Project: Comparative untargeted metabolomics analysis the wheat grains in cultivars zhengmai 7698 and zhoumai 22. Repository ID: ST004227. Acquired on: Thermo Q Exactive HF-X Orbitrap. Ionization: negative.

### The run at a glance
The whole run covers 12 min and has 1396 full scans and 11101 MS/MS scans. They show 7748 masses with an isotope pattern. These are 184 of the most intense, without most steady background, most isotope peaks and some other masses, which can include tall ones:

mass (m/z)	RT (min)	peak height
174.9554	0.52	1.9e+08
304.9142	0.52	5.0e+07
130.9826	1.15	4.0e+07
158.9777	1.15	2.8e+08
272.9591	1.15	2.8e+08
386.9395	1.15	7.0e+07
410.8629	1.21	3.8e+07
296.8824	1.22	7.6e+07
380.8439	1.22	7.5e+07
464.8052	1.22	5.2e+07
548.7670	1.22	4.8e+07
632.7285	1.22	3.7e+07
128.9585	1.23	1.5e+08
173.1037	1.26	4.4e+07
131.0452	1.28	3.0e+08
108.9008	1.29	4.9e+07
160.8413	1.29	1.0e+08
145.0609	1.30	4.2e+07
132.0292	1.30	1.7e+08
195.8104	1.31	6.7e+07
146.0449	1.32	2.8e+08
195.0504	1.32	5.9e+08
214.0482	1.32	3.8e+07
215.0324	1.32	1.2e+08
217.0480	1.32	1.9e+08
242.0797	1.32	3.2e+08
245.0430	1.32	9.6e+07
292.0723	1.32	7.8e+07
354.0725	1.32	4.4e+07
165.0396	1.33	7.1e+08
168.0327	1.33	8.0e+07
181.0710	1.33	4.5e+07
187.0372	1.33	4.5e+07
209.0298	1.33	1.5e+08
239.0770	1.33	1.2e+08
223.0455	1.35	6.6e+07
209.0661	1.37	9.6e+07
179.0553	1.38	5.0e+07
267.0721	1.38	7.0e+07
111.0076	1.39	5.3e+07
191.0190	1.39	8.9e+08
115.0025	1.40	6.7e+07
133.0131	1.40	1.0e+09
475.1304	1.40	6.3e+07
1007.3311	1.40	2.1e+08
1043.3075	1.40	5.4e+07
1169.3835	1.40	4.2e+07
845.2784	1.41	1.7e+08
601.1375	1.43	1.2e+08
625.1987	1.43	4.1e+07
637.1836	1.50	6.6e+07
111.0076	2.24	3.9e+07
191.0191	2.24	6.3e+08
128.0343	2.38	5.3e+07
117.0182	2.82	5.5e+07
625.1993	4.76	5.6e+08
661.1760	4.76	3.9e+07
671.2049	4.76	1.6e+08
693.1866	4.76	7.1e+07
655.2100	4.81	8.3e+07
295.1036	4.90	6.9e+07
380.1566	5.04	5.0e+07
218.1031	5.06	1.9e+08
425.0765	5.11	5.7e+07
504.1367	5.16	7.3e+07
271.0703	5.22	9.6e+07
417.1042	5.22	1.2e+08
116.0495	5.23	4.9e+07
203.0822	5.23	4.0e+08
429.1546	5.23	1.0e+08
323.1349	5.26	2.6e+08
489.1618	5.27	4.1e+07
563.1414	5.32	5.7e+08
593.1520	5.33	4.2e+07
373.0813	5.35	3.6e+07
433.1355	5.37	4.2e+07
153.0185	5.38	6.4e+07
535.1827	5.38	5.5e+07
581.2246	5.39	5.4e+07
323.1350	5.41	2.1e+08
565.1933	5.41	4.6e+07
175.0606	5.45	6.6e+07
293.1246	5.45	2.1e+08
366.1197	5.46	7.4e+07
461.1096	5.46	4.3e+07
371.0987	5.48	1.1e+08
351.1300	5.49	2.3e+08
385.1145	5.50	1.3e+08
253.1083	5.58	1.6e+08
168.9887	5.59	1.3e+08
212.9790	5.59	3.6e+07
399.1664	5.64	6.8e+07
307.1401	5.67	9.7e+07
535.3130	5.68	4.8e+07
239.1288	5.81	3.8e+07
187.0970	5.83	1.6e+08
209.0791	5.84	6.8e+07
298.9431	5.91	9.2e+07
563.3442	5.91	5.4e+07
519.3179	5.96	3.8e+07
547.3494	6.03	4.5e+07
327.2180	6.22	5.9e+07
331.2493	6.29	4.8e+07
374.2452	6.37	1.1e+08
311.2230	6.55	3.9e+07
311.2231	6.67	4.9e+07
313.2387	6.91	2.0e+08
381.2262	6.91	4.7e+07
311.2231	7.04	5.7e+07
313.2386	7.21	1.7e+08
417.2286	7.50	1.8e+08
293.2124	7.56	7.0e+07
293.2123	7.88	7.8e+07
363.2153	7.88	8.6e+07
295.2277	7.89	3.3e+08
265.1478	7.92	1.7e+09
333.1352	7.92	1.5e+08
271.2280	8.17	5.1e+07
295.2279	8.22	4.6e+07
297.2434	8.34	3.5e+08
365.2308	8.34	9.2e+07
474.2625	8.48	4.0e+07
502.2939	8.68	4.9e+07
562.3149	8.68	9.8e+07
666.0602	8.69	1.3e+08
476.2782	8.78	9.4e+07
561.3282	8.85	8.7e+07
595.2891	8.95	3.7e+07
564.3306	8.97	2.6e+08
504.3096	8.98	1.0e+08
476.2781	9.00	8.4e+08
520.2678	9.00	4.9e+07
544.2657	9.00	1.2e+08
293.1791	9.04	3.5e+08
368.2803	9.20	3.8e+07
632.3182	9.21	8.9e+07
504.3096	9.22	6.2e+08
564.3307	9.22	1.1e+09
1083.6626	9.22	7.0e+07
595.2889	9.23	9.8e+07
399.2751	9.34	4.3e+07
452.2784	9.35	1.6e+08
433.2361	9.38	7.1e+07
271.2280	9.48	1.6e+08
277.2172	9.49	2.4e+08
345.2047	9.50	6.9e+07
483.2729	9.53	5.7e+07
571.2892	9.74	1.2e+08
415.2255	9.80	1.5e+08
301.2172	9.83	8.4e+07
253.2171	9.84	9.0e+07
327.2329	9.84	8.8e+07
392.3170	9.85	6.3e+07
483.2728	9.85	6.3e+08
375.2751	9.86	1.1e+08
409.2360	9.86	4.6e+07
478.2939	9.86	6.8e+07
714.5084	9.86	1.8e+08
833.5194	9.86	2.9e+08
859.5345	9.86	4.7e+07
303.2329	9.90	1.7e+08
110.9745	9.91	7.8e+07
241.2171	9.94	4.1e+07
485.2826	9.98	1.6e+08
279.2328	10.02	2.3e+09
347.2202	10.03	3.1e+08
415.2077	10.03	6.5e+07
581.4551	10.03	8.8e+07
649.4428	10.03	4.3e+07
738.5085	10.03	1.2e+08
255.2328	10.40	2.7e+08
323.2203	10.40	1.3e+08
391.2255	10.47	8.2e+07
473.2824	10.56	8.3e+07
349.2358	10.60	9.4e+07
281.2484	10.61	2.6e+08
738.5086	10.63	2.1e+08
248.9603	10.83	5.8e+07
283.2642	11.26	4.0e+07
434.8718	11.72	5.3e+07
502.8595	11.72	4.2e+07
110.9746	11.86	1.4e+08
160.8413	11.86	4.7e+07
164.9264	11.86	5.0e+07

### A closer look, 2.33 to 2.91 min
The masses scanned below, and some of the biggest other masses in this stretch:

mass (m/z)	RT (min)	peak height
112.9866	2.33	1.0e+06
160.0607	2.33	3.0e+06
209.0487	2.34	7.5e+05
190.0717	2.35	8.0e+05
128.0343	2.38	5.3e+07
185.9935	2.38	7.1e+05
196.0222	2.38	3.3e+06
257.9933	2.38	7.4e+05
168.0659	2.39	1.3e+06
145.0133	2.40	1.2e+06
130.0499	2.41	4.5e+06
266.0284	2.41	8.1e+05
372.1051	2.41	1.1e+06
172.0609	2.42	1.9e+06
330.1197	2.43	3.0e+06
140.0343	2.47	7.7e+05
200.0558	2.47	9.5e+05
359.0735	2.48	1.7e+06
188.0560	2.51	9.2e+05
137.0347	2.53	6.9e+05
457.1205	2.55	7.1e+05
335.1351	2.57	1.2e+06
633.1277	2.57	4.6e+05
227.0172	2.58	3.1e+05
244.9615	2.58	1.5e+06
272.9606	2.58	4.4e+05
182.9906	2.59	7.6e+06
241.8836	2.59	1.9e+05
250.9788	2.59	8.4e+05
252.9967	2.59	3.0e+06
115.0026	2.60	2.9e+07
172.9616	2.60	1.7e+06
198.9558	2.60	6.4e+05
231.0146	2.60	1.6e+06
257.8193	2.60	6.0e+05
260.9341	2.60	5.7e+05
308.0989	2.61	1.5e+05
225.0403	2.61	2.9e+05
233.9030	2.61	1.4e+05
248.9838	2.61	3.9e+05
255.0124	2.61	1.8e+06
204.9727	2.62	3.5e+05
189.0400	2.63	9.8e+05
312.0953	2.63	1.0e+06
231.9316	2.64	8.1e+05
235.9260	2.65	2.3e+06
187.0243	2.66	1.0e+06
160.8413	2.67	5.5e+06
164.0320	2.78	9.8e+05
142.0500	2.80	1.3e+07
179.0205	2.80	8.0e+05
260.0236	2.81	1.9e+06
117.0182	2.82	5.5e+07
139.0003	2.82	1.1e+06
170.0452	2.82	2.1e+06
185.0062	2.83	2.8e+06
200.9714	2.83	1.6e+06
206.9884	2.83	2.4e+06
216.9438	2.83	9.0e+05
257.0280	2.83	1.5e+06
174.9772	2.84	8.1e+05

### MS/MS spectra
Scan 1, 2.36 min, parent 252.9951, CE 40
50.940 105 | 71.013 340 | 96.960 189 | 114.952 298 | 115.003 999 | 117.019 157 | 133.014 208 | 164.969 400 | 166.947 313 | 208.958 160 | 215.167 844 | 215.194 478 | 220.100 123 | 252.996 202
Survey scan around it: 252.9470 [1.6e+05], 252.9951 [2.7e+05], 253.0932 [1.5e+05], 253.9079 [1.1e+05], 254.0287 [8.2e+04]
No annotation. The spectrum may be mixed.

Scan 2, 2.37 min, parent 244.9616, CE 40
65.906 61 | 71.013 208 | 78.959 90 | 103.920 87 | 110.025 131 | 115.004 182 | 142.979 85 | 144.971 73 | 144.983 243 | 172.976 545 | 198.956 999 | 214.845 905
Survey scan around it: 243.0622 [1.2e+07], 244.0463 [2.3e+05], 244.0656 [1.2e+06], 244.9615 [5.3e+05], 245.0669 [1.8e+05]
Reads as inorganic or metal-containing ion. The spectrum may be mixed.

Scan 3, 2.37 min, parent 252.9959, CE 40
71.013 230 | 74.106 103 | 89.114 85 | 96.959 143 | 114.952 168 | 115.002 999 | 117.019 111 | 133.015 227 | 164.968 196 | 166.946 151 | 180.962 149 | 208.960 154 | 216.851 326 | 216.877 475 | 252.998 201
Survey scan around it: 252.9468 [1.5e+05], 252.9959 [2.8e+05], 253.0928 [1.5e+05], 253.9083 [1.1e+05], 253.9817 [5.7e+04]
Unknown. The spectrum may be mixed.

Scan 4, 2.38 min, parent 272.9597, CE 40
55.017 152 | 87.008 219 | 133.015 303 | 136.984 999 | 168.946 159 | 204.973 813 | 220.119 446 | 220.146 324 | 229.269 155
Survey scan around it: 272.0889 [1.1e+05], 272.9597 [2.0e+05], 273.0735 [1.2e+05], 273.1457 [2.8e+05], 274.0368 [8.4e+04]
Reads as inorganic or metal-containing ion. This scan alone may not settle the call. The spectrum may be mixed.

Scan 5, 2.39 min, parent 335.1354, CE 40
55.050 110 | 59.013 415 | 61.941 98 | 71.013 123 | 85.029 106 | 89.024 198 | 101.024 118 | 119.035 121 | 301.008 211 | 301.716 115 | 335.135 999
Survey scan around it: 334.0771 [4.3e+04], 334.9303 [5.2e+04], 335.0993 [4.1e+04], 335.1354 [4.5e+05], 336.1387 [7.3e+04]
C14H23O9-; most likely C14H24O9 as [M-H]-. No structure assigned.
Peaks:
- 59.013 C2H3O2-
- 71.013 C3H3O2-
- 85.029 C4H5O2-
- 89.024 C3H5O3-
- 101.024 C4H5O3-
- 119.035 C4H7O4-
- 335.135 C14H23O9- (precursor)

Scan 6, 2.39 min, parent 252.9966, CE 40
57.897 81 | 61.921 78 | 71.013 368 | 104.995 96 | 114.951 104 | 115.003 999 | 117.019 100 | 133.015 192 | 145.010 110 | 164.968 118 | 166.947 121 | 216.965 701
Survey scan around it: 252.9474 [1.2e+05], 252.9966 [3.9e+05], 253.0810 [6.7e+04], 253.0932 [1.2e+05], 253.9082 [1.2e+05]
Unassigned.

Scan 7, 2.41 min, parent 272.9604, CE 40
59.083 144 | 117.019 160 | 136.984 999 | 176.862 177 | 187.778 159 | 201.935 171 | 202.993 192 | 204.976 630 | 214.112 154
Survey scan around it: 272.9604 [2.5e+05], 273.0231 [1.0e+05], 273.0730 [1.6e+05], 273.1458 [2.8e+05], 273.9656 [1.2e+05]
Reads as inorganic or metal-containing ion. The spectrum may be mixed.

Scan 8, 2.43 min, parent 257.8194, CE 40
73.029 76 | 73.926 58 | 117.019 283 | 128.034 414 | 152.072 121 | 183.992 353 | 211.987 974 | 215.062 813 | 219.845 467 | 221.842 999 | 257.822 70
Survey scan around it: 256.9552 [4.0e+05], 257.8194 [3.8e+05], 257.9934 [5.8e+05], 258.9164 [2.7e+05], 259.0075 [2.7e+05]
Reads as inorganic or metal-containing ion. This scan alone may not settle the call. The spectrum may be mixed.

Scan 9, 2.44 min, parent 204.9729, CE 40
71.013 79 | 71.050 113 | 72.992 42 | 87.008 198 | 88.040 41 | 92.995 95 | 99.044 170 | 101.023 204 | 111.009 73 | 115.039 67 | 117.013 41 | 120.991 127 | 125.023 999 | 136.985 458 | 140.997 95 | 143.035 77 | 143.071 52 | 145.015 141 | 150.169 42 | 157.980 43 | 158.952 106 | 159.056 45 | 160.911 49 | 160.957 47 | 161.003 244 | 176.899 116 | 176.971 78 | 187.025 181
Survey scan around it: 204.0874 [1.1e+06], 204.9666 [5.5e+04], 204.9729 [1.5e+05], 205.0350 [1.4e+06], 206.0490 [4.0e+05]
No annotation. The spectrum may be mixed.

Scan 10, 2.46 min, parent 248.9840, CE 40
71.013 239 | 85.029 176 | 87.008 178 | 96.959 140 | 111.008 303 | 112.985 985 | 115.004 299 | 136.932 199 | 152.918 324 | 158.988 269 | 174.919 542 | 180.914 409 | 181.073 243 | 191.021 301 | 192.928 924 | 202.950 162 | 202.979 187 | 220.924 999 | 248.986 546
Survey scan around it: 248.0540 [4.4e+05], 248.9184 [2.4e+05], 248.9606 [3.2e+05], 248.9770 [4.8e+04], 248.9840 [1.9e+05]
Reads as inorganic or metal-containing ion. The spectrum may be mixed.

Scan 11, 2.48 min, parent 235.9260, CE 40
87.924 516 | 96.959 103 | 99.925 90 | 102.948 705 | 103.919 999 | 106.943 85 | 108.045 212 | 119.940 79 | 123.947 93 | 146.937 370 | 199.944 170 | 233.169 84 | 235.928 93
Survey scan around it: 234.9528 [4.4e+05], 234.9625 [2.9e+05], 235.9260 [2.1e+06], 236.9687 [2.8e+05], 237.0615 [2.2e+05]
Reads as inorganic or metal-containing ion.

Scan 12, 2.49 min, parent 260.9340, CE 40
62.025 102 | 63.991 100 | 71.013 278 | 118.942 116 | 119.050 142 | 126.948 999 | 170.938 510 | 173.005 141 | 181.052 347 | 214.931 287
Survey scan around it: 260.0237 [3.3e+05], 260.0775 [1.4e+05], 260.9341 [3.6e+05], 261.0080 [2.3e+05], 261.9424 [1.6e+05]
Reads as inorganic or metal-containing ion.

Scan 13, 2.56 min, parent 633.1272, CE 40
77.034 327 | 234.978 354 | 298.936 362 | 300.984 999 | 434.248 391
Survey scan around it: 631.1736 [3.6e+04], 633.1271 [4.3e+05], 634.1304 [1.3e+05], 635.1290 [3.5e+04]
Reads as inorganic or metal-containing ion.

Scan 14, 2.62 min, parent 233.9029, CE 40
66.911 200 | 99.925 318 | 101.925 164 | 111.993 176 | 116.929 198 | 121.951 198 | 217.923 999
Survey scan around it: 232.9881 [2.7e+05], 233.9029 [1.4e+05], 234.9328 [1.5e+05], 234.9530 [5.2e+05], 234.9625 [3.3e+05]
Reads as inorganic or metal-containing ion. The spectrum may be mixed.

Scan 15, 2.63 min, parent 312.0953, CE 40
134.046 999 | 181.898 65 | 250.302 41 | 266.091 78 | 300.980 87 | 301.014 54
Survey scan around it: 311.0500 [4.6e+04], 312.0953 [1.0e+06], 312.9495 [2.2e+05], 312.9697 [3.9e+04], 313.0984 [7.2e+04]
Ion formula C11H14N5O6-; adduct and structure open.
Peaks:
- 134.046 C5H4N5- loss of C6H10O6

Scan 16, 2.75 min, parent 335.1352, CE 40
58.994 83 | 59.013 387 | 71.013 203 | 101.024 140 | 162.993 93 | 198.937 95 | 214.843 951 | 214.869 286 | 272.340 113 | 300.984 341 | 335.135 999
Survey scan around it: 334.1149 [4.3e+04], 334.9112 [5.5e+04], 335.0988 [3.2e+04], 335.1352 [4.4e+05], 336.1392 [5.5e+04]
Unassigned.

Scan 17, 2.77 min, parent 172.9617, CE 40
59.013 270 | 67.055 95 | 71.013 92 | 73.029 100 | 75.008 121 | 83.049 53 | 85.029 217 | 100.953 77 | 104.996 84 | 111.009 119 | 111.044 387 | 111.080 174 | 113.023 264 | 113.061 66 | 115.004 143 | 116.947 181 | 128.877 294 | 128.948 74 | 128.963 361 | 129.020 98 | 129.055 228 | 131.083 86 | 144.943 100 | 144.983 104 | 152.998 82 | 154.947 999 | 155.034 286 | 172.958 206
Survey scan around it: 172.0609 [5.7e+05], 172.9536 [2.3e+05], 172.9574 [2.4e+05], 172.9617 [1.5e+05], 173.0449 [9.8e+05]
No annotation. The spectrum may be mixed.

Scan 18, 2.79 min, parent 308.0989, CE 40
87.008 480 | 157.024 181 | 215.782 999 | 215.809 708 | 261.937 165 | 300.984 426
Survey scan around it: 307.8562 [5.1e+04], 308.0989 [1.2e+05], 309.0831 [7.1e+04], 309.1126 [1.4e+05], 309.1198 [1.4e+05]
Best ion formula, uncertain: C11H18NO9-. This scan alone may not settle the call. Some main peaks are unassigned, so the spectrum may be mixed.

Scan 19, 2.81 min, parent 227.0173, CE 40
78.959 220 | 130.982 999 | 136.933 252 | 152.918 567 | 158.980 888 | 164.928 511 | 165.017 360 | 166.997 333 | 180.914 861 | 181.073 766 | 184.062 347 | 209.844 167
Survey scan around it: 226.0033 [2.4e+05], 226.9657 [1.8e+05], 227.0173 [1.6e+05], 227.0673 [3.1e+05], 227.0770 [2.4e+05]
Ion formula C7H8NaO7-; adduct and structure open. Another ion of the same compound would help confirm this. Some main peaks are unassigned, so the spectrum may be mixed. The spectrum may be mixed.

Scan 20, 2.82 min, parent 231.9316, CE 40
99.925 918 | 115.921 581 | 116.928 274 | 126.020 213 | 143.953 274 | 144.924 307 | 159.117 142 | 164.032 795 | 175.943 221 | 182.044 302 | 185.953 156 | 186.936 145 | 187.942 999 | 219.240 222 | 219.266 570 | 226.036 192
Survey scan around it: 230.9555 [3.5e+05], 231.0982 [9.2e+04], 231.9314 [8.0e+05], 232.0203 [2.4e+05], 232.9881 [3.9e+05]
Reads as inorganic or metal-containing ion.

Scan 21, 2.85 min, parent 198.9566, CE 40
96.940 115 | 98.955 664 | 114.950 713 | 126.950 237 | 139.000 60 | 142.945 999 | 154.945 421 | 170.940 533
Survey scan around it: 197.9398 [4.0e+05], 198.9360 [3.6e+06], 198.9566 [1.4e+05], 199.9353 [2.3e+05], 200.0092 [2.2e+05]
Reads as inorganic or metal-containing ion. The spectrum may be mixed.

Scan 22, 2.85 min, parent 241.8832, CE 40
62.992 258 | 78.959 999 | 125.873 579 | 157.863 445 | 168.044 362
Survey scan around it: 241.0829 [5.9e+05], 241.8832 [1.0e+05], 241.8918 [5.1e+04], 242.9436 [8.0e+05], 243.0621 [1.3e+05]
Reads as inorganic or metal-containing ion. The spectrum may be mixed.

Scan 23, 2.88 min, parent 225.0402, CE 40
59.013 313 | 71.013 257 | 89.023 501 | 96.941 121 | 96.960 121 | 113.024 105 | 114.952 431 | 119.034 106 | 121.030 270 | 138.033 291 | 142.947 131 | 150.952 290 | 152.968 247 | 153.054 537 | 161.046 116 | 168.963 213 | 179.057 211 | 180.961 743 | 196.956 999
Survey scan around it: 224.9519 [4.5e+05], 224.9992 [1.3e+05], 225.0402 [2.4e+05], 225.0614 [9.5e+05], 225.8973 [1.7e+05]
Best ion formula, uncertain: C10H9O6-. The call may need more than this one scan. Some main peaks are unassigned, so the spectrum may be mixed. The spectrum may be mixed.

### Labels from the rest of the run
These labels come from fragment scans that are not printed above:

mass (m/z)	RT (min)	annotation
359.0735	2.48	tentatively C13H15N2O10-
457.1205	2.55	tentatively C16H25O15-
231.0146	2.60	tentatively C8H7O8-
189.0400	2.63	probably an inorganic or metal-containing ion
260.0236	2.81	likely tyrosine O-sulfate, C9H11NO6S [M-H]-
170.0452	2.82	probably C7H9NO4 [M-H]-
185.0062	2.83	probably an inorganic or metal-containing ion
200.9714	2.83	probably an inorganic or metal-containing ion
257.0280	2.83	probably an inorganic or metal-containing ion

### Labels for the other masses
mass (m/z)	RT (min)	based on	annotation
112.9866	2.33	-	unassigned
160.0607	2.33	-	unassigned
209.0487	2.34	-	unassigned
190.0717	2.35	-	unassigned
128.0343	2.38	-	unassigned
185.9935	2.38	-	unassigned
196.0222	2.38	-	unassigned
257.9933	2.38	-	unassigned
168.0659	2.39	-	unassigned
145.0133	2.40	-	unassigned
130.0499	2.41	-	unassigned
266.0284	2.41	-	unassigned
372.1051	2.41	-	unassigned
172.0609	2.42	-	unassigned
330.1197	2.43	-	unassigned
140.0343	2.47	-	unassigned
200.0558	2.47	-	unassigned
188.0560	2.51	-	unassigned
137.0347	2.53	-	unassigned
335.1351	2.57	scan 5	probably C14H24O9 [M-H]-
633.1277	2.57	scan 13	probably an inorganic or metal-containing ion
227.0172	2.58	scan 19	probably C7H8NaO7- (the spectrum may be mixed)
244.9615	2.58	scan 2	probably an inorganic or metal-containing ion
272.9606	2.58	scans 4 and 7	probably an inorganic or metal-containing ion
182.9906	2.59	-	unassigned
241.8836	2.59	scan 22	probably an inorganic or metal-containing ion
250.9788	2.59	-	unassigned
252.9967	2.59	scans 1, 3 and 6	unassigned
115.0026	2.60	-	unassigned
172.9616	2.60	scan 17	unassigned
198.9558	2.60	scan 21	probably an inorganic or metal-containing ion
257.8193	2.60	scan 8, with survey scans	probably an isotope peak of 255.8223
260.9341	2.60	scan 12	probably an inorganic or metal-containing ion
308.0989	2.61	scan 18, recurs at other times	tentatively C11H18NO9- (the spectrum may be mixed) (perhaps background, or a peak's tail)
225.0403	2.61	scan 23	tentatively C10H9O6- (the spectrum may be mixed)
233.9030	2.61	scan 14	probably an inorganic or metal-containing ion
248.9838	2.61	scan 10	probably an inorganic or metal-containing ion
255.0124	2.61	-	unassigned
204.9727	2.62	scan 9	unassigned
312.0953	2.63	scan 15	C11H14N5O6-
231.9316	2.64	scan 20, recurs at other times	probably an inorganic or metal-containing ion (perhaps background, or a peak's tail)
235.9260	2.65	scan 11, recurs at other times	probably an inorganic or metal-containing ion (perhaps background, or a peak's tail)
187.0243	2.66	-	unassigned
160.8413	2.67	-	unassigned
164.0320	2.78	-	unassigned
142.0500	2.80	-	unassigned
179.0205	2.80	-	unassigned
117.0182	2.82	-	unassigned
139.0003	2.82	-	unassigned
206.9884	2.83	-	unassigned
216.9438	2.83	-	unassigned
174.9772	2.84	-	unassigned